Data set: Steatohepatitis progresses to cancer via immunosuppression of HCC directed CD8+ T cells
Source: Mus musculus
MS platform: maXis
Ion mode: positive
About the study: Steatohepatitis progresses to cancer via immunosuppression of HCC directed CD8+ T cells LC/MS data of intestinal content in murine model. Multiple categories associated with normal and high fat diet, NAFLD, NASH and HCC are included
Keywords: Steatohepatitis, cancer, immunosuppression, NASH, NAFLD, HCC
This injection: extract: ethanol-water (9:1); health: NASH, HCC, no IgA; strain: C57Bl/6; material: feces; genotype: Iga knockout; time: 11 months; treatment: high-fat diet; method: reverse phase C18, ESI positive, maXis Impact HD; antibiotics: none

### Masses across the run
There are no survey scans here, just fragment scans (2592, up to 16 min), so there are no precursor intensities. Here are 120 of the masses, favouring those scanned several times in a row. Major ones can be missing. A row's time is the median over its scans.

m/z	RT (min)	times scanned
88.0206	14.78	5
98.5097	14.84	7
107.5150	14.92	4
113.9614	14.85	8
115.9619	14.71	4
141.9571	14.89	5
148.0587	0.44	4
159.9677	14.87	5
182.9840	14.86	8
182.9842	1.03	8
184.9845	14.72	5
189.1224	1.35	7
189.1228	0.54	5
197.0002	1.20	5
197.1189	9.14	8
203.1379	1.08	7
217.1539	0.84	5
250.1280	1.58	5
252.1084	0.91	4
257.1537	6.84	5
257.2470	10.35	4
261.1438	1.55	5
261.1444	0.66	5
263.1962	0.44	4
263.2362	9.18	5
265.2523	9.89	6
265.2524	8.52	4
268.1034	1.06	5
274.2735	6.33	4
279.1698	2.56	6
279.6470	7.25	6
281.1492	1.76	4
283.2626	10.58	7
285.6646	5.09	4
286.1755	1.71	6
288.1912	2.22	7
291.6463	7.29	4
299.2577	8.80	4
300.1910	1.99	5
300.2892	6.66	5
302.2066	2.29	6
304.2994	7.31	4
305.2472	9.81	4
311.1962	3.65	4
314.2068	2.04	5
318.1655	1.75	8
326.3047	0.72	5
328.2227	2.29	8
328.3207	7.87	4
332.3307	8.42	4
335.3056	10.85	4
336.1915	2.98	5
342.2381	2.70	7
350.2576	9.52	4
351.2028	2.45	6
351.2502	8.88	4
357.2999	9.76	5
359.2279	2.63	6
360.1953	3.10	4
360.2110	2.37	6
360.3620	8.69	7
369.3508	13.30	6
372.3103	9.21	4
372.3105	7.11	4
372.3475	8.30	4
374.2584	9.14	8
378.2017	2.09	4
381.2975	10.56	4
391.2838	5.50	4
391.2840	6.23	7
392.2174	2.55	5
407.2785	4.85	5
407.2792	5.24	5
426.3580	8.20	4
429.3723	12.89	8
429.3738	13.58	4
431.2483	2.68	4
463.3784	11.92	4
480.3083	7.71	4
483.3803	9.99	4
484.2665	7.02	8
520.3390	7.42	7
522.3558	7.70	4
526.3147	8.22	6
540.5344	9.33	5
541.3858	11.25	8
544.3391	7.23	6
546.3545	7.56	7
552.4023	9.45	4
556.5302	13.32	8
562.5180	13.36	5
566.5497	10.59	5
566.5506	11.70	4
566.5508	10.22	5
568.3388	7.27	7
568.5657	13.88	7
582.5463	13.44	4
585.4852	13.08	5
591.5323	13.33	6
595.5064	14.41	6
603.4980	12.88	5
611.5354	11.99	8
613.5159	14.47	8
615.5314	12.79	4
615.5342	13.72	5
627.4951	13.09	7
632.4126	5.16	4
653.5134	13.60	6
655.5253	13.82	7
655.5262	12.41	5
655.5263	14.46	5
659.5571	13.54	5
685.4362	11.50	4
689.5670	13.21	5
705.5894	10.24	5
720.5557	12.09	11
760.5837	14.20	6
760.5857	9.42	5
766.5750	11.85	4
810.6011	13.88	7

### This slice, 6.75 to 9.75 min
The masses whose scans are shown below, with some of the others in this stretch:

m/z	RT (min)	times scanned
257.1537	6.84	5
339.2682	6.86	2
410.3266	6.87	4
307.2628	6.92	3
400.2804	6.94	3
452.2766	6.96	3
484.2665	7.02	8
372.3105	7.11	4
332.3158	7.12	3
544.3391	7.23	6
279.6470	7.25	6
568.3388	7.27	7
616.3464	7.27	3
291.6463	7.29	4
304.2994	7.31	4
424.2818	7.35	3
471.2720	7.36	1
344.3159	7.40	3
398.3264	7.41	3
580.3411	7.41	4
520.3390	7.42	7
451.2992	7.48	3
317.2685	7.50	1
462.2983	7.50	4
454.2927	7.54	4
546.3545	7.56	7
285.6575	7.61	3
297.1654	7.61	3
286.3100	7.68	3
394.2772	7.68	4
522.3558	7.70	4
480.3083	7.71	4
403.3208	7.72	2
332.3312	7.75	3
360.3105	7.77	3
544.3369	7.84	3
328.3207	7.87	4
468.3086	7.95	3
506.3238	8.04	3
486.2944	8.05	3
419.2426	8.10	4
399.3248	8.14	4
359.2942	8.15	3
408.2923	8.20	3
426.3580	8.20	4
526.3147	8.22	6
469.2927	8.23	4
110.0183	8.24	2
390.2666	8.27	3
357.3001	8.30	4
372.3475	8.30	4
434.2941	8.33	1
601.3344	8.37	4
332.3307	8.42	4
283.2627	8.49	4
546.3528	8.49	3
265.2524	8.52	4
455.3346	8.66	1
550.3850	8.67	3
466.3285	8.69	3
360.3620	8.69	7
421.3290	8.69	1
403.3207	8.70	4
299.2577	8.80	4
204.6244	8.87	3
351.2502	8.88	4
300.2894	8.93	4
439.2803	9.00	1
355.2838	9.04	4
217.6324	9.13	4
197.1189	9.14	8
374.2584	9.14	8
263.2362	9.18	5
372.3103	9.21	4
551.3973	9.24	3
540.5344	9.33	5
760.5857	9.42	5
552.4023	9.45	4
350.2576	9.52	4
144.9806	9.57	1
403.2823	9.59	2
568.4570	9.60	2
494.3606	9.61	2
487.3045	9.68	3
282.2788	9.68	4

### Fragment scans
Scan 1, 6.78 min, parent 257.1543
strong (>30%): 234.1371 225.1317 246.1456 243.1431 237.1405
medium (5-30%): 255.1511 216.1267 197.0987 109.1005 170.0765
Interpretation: Fragments with one fitting formula: 109.1005 C8H13+.

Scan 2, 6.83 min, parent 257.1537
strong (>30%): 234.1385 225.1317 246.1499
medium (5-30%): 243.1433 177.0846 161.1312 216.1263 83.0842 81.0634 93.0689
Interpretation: Fragments with one fitting formula: 161.1312 C12H17+, 93.0689 C7H9+, 83.0842 C6H11+.

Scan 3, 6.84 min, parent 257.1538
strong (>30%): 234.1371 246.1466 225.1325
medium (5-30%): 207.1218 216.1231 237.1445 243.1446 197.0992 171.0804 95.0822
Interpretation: Unknown.

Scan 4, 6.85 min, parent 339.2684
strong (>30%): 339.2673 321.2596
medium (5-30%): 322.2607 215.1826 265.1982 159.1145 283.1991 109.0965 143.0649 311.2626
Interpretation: Best ion formula, uncertain: C24H35O+. A better scan would help confirm this.

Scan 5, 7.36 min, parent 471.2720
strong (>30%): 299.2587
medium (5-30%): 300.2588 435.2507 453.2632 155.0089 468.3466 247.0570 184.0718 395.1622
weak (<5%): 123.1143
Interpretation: Peaks explained: 247.0570 C6H16O8P+, 155.0089 C3H8O5P+. Ion formula C21H44O9P+; adduct and structure open.

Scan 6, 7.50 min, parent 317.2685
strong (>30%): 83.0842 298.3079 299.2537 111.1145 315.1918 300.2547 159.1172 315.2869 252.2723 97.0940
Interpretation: Best ion formula, uncertain: C18H37O4+.

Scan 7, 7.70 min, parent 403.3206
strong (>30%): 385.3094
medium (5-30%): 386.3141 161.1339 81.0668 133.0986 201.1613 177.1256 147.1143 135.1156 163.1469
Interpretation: Likely formula C26H42O3 ([M+H]+, ion C26H43O3+). A better scan would help confirm this.

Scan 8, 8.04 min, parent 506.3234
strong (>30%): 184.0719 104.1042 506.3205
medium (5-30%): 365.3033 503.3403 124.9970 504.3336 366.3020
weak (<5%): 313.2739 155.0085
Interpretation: Ion formula C25H49NO7P+; adduct and structure open. Class: Glycerophospholipids. A better scan would help confirm this.

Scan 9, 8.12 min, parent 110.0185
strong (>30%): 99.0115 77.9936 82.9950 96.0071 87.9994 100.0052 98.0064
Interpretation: Reads as inorganic or metal-containing ion. A better scan would help confirm this.

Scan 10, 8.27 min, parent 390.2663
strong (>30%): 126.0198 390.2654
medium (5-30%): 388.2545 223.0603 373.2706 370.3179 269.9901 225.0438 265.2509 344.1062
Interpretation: Best ion formula, uncertain: C20H40NO4S+.

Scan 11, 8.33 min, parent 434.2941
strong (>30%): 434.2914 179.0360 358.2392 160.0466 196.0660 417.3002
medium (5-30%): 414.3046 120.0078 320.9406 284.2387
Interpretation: Ion formula C22H44NO5S+; adduct and structure open. A better scan would help confirm this.

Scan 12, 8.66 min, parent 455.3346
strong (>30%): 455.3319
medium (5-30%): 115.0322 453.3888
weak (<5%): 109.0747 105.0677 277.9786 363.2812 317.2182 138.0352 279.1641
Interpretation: Fragments with one fitting formula: 109.0747 C6H9N2+.

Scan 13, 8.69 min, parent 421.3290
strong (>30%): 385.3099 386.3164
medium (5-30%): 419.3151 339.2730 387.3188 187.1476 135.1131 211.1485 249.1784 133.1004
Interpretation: Fragments: 385.3099 C26H41O2+, 187.1476 C14H19+. [M+H]+ of C26H44O4; best candidate, uncertain: Obeticholic acid, CCC1C(O)C2C3CCC(C(C)CCC(=O)O)C3(C)CCC2C2(C)CCC(O)CC12. Class: Steroids and steroid derivatives.
Candidates for C26H44O4 [M+H]+, with the chance of each: Obeticholic acid, CCC1C(O)C2C3CCC(C(C)CCC(=O)O)C3(C)CCC2C2(C)CCC(O)CC12 (0.58); something else (0.42)

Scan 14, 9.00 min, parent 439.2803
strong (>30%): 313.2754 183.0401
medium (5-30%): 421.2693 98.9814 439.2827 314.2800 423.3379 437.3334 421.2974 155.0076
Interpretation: Best ion formula, uncertain: C21H44O7P+.

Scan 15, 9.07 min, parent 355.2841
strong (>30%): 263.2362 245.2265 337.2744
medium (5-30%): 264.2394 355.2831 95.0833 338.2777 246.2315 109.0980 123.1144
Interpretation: Ion formula C21H39O4+; adduct and structure open. A better scan would help confirm this.

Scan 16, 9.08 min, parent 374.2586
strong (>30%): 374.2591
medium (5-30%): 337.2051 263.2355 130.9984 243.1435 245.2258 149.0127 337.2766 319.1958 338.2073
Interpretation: Not annotated.

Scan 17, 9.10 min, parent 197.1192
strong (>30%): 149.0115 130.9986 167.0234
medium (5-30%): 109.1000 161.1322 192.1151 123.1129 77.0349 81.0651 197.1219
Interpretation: No annotation.

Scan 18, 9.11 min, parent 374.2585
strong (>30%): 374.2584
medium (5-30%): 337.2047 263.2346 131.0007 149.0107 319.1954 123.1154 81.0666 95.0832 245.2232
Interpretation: Fragments with one fitting formula: 123.1154 C9H15+.

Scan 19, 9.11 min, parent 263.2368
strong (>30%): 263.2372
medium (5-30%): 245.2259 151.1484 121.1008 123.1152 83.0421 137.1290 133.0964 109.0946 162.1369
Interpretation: Assigned ions: 245.2259 C18H29+, 123.1152 C9H15+, 121.1008 C9H13+. Ion formula C18H31O+; adduct and structure open.

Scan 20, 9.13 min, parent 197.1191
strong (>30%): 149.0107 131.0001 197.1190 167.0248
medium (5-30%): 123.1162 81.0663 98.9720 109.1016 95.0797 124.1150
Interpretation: Unassigned.

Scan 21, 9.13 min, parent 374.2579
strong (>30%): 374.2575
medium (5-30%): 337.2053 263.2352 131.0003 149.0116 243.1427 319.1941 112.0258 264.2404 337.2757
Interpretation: No annotation.

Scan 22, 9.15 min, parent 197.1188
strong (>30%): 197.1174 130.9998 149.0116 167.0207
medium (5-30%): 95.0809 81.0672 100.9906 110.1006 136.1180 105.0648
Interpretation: No annotation.

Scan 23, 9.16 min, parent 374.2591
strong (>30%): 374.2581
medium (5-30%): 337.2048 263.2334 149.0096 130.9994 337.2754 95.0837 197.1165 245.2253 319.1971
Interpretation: No confident match or formula.

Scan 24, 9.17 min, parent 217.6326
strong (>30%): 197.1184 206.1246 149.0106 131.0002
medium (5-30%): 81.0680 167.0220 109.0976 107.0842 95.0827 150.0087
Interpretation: No confident match or formula.

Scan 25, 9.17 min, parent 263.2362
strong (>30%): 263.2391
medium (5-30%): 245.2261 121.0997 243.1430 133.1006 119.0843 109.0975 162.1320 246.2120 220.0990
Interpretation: Fragments with one fitting formula: 133.1006 C10H13+, 121.0997 C9H13+, 119.0843 C9H11+.

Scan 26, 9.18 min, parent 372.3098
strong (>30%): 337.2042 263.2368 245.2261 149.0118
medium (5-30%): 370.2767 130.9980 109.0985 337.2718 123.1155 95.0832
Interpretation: Best ion formula, uncertain: C21H42NO4+. A better scan would help confirm this.

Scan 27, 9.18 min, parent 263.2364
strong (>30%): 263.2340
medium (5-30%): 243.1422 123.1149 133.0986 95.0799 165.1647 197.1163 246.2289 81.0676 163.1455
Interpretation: Ion formula C18H31O+; adduct and structure open.

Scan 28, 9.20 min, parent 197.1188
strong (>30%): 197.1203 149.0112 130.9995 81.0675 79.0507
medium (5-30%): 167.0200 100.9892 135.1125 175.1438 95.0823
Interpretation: Not annotated.

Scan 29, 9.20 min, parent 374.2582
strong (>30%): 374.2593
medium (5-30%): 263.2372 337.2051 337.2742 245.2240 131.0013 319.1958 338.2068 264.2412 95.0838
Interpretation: Unknown.

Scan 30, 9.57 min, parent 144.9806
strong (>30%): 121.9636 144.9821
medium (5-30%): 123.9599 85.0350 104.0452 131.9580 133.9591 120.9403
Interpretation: Reads as inorganic or metal-containing ion.

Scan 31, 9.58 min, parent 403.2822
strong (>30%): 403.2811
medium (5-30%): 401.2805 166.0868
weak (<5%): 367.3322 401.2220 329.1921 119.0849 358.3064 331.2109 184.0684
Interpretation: Best ion formula, uncertain: C23H40NaO4+. This ion alone may not settle the call.

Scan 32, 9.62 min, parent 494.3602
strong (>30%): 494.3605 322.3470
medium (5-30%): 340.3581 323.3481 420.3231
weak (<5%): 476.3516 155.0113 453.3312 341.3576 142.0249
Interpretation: Ion formula C25H53NO6P+; adduct and structure open. A better scan would help confirm this.

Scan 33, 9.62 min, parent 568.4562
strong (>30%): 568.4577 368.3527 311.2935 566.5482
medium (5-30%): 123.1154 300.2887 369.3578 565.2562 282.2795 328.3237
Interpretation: Best ion formula, uncertain: C33H62NO6+. A better scan would help confirm this.

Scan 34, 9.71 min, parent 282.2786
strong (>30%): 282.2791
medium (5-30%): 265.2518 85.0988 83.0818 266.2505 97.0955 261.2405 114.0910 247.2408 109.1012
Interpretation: Fragment formulas: 265.2518 C18H33O+, 247.2408 C18H31+, 114.0910 C6H12NO+, 109.1012 C8H13+. Ion formula C18H36NO+; adduct and structure open.

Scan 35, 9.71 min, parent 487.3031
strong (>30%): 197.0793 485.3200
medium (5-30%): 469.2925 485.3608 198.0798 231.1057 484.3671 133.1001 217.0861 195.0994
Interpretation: Ion formula C29H43O6+; adduct and structure open. A better scan would help confirm this.

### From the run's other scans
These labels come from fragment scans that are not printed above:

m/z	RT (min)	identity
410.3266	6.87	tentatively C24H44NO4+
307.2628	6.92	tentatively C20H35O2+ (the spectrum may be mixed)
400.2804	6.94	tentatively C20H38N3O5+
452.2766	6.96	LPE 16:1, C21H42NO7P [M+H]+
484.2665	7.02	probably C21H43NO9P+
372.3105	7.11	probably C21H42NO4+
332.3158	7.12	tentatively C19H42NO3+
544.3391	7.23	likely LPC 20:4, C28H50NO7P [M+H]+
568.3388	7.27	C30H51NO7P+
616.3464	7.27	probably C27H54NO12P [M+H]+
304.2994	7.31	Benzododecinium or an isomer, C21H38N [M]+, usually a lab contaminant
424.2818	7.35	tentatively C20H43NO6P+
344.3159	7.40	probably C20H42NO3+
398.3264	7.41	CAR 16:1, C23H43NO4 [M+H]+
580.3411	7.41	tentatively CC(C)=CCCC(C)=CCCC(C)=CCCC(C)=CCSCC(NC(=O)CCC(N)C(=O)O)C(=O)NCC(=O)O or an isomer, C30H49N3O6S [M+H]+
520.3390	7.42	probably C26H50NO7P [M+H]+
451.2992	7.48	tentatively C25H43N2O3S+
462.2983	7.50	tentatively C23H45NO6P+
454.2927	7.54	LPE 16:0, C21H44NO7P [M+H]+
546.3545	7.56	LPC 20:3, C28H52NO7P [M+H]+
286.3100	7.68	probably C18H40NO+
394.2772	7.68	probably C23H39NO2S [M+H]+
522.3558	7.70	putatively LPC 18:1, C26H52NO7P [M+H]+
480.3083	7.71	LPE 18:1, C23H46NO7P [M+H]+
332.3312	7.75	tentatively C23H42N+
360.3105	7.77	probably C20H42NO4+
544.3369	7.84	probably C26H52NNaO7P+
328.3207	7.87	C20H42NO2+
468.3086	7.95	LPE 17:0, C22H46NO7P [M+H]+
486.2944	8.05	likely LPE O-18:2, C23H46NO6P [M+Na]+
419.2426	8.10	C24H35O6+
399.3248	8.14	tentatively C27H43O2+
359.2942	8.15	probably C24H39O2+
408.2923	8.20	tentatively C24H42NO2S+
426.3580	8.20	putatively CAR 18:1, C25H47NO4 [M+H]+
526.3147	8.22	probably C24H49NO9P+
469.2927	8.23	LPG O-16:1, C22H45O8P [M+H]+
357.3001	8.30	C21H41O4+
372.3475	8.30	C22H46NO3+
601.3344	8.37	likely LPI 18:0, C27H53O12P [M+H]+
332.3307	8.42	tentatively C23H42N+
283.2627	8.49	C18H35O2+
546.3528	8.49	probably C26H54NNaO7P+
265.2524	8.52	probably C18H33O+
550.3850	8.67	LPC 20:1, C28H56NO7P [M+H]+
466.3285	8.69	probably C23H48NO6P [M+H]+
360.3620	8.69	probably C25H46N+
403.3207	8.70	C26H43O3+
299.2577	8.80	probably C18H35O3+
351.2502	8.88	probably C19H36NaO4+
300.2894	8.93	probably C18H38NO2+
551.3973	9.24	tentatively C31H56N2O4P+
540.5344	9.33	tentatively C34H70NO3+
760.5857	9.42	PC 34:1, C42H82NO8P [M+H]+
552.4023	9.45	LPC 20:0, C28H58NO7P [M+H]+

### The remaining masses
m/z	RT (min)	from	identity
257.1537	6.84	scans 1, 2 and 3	unassigned
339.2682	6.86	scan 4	tentatively C24H35O+
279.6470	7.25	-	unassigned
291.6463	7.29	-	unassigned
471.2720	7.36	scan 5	probably C21H44O9P+
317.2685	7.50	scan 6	tentatively C18H37O4+
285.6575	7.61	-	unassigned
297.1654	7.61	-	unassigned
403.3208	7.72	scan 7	probably C26H42O3 [M+H]+
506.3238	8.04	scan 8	probably C25H49NO7P+
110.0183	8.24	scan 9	probably an inorganic or metal-containing ion
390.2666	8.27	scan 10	tentatively C20H40NO4S+
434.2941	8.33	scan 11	probably C22H44NO5S+
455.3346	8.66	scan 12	unassigned
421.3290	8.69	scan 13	tentatively Obeticholic acid, C26H44O4 [M+H]+
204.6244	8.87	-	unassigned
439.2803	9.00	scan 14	tentatively C21H44O7P+
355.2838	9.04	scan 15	probably C21H39O4+
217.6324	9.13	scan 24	unassigned
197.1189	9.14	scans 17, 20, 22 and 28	unassigned
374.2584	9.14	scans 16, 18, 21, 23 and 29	unassigned
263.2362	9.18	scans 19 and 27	probably C18H31O+
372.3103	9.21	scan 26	tentatively C21H42NO4+
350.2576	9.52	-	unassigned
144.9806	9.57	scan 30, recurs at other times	probably an inorganic or metal-containing ion (perhaps background, or a peak's tail)
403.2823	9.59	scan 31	tentatively C23H40NaO4+
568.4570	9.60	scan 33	tentatively C33H62NO6+
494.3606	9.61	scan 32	probably C25H53NO6P+
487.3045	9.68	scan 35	probably C29H43O6+
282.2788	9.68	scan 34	probably C18H36NO+